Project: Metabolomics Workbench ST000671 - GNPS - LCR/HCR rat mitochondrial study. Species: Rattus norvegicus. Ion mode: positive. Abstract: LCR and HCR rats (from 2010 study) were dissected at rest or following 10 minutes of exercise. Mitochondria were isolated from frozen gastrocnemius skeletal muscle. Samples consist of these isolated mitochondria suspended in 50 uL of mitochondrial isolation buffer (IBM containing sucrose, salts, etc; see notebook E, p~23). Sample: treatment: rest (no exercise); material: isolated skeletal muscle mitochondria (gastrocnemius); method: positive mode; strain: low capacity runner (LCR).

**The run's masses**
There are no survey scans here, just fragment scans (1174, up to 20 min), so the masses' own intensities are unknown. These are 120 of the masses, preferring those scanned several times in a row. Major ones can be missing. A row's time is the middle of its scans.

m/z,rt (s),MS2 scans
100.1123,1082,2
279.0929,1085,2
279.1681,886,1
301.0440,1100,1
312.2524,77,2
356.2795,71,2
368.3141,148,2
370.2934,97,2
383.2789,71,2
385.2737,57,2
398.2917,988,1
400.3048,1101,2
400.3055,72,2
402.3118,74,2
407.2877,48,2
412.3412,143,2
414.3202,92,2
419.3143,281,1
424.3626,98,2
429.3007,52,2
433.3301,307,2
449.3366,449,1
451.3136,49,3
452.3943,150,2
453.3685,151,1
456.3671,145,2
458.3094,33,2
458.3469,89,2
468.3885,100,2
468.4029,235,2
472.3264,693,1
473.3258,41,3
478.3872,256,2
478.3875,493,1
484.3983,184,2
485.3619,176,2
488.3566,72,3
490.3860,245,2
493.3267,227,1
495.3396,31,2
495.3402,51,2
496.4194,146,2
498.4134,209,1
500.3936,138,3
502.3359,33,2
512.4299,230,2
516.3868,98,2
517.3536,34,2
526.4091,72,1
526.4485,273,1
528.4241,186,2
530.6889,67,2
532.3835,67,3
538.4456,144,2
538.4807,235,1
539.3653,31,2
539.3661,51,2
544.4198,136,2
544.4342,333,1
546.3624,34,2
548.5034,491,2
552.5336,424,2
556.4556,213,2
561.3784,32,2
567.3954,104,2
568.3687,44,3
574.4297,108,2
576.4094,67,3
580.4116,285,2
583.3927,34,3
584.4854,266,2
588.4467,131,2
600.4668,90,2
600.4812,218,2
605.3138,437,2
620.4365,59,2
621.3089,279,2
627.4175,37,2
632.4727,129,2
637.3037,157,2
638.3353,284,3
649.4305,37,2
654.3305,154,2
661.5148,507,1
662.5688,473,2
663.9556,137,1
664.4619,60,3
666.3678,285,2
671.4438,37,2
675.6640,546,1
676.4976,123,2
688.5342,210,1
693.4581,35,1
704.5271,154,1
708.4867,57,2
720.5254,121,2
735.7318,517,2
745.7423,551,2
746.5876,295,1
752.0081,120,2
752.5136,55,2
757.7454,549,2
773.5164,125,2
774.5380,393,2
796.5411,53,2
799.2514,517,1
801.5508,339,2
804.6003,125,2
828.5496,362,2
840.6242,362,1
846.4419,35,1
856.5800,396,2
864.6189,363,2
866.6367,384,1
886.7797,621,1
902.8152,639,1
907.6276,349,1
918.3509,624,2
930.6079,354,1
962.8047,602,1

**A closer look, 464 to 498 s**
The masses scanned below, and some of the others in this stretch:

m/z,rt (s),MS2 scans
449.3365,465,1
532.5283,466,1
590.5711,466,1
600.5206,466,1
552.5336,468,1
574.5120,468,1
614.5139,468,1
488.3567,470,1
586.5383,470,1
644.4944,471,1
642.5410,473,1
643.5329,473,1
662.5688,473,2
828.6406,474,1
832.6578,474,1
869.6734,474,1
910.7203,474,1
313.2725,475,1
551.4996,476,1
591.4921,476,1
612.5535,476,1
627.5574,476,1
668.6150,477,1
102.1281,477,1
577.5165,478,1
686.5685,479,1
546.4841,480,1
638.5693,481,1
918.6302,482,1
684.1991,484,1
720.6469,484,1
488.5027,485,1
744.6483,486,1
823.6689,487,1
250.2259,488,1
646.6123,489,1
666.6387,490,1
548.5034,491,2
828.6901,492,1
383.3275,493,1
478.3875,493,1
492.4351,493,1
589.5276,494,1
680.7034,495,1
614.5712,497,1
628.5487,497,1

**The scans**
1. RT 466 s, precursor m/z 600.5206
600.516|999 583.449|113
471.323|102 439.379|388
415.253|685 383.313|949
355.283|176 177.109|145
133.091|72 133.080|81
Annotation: Lipid: TG 32:0 (C35H66O6, [M+NH4]+).
Peak assignments: 355.283: C21H39O4+; 439.379: C27H51O4+ (C8H19NO2 lost); 600.516: C35H70NO6+ (precursor)

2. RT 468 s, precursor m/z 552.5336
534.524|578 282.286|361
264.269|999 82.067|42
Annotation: C35H70NO3+; most likely C35H69NO3 as [M+H]+. No structure assigned. (p = 1.00). Class: Sphingolipids.
Peak assignments: 264.269: C18H34N+; 534.524: C35H68NO2+ (H2O lost)

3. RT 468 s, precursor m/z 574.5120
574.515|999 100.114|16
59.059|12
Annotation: The ion is C35H69NNaO3+. This ion alone may not settle the call.

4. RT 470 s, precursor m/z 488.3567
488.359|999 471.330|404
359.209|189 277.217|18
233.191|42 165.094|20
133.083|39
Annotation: Best ion formula, uncertain: C26H50NO7+. This spectrum alone may not be enough to confirm it. (p = 0.73).
Candidates for C26H46O7 [M+NH4]+, with the chance of each: CC(C)(C)CC(C)(C)c1ccc(OCCOCCOCCOCCOCCOCCO)cc1 0.44; none of these 0.56
Peak assignments: 233.191: C16H25O+; 471.330: C26H47O7+ (NH3 lost); 488.359: C26H50NO7+ (precursor)

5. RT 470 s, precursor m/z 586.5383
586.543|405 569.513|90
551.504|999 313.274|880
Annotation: DG 16:0_16:0, C35H68O5, [M+NH4]+; diacylglycerol by its class-specific fragments.
Peak assignments: 313.274: C19H37O3+; 551.504: C35H67O4+ (H2O + NH3 lost); 569.513: C35H69O5+ (NH3 lost); 586.543: C35H72NO5+ (precursor)

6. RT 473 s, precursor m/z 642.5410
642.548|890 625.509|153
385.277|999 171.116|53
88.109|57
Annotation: Best ion formula, uncertain: C41H72NO4+. This scan alone may not settle the call.

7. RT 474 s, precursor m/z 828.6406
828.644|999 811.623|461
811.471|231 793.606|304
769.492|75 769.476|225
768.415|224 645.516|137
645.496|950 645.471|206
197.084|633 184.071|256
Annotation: Best ion formula, uncertain: C47H91NO8P+. This scan alone may not settle the call.

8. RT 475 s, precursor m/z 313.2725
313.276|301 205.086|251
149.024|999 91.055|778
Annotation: The ion is C19H37O3+. This scan alone may not settle the call.

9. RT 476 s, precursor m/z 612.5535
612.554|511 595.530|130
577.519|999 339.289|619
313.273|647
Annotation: Level 3: DG 16:0_18:1 | C37H70O5 | [M+NH4]+.
Peak assignments: 313.273: C19H37O3+; 339.289: C21H39O3+; 577.519: C37H69O4+ (H2O + NH3 lost); 595.530: C37H71O5+ (NH3 lost); 612.554: C37H74NO5+ (precursor)

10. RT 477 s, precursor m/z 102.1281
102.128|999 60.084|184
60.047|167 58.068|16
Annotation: Best ion formula, uncertain: C6H16N+.

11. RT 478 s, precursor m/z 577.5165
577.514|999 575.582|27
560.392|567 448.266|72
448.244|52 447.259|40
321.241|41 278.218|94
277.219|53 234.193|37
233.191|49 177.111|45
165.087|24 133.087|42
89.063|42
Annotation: Best ion formula, uncertain: C37H69O4+. This ion alone may not settle the call.

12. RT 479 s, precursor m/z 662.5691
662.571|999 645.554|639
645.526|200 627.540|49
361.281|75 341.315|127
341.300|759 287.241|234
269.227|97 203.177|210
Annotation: The ion is C41H76NO5+. This scan alone may not settle the call.

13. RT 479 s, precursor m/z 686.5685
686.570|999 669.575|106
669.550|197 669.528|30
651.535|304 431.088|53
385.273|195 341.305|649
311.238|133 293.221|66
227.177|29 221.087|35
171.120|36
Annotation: Lipid: DG 18:0_22:6 (C43H72O5, [M+NH4]+). Chain lengths come from the fragments; sn-positions and double-bond positions are open.
Peak assignments: 311.238: C22H31O+; 341.305: C21H41O3+; 385.273: C25H37O3+; 651.535: C43H71O4+ (H2O + NH3 lost); 686.570: C43H76NO5+ (precursor)

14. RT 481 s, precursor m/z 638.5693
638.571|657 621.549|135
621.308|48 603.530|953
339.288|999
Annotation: C39H76NO5+; most likely C39H72O5 as [M+NH4]+. No structure assigned. (p = 0.93). Class: Glycerolipids. This scan alone may not settle the call.
Peak assignments: 339.288: C21H39O3+; 621.549: C39H73O5+ (NH3 lost); 638.571: C39H76NO5+ (precursor)

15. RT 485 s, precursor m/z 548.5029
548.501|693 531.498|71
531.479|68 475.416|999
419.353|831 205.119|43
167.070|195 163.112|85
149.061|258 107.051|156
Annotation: Tentatively Irganox 1076, CCCCCCCCCCCCCCCCCCOC(=O)CCc1cc(C(C)(C)C)c(O)c(C(C)(C)C)c1 or a related isomer (C35H62O3, [M+NH4]+). (p = 0.54). Class: Fatty Acyls.
Peak assignments: 149.061: C9H9O2+; 163.112: C11H15O+; 167.070: C9H11O3+; 419.353: C27H47O3+ (C8H19N lost); 475.416: C31H55O3+ (C4H11N lost); 531.479: C35H63O3+ (NH3 lost); 548.501: C35H66NO3+ (precursor)

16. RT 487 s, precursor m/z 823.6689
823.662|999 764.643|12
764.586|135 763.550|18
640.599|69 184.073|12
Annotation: Best ion formula, uncertain: C46H93N2NaO6P+.

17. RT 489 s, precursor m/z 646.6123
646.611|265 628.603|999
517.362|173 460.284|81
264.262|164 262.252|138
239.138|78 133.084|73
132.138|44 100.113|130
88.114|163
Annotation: C42H80NO3+; most likely C42H79NO3 as [M+H]+. No structure assigned. (p = 0.93). Class: Sphingolipids. This scan alone may not settle the call.
Peak assignments: 100.113: C6H14N+; 132.138: C7H18NO+; 628.603: C42H78NO2+ (H2O lost); 646.611: C42H80NO3+ (precursor)

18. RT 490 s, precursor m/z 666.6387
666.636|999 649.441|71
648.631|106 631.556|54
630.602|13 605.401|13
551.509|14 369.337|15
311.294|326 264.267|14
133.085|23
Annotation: Best ion formula, uncertain: C42H84NO4+. (p = 0.64).
Peak assignments: 311.294: C20H39O2+; 369.337: C23H45O3+; 648.631: C42H82NO3+ (H2O lost); 666.636: C42H84NO4+ (precursor)

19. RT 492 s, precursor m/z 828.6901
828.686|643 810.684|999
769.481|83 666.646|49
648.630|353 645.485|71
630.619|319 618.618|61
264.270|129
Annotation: C48H93NO9, [M+H]+: HexCer 42:1;O3 or an isomer (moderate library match).
Peak assignments: 264.270: C18H34N+; 618.618: C41H80NO2+; 630.619: C42H80NO2+ (C6H14O7 lost); 648.630: C42H82NO3+ (C6H12O6 lost); 810.684: C48H92NO8+ (H2O lost); 828.686: C48H94NO9+ (precursor)

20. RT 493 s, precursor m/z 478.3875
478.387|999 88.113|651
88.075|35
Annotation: Best ion formula, uncertain: C29H52NO4+. (p = 0.79). Class: Steroids and steroid derivatives.
Peak assignments: 88.075: C4H10NO+; 88.113: C5H14N+; 478.387: C29H52NO4+ (precursor)

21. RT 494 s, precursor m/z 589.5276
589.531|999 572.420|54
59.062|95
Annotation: The ion is C37H69N2O3+. This ion alone may not settle the call.

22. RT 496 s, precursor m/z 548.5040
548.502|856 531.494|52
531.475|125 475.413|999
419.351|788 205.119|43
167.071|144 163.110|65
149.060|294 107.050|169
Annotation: Tentatively Irganox 1076, CCCCCCCCCCCCCCCCCCOC(=O)CCc1cc(C(C)(C)C)c(O)c(C(C)(C)C)c1 or a related isomer (C35H62O3, [M+NH4]+). (p = 0.54). Class: Fatty Acyls.
Peak assignments: 107.050: C7H7O+; 149.060: C9H9O2+; 167.071: C9H11O3+; 419.351: C27H47O3+ (C8H19N lost); 475.413: C31H55O3+ (C4H11N lost); 531.475: C35H63O3+ (NH3 lost); 548.502: C35H66NO3+ (precursor)

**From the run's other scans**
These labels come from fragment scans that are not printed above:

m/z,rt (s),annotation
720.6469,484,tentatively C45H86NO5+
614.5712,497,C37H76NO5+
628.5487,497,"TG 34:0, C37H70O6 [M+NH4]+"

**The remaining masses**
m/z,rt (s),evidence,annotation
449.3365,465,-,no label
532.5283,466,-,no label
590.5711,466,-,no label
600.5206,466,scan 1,"TG 32:0, C35H66O6 [M+NH4]+"
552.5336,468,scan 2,probably C35H69NO3 [M+H]+
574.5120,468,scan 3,probably C35H69NNaO3+
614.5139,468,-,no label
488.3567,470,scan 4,tentatively C26H50NO7+
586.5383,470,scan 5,"DG 16:0_16:0, C35H68O5 [M+NH4]+"
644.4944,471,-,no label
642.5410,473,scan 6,tentatively C41H72NO4+
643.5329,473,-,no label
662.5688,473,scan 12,probably C41H76NO5+
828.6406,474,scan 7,tentatively C47H91NO8P+
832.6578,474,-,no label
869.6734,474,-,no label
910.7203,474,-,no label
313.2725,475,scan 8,probably C19H37O3+
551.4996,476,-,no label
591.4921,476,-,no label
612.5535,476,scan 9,"DG 16:0_18:1, C37H70O5 [M+NH4]+"
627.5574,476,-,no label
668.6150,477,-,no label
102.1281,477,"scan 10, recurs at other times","tentatively C6H16N+ (perhaps background, or a peak's tail)"
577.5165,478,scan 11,tentatively C37H69O4+
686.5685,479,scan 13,"DG 18:0_22:6, C43H72O5 [M+NH4]+"
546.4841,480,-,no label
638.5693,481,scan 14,probably C39H72O5 [M+NH4]+
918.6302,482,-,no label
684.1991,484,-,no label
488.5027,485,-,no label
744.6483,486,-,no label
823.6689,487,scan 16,tentatively C46H93N2NaO6P+
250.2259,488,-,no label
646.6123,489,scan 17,probably C42H79NO3 [M+H]+
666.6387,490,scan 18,tentatively C42H84NO4+
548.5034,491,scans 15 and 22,"tentatively Irganox 1076 or an isomer, C35H62O3 [M+NH4]+, usually a lab contaminant"
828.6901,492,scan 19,"tentatively HexCer 42:1;O3 or an isomer, C48H93NO9 [M+H]+"
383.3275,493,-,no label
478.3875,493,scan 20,tentatively C29H52NO4+
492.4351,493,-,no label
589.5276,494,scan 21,probably C37H69N2O3+
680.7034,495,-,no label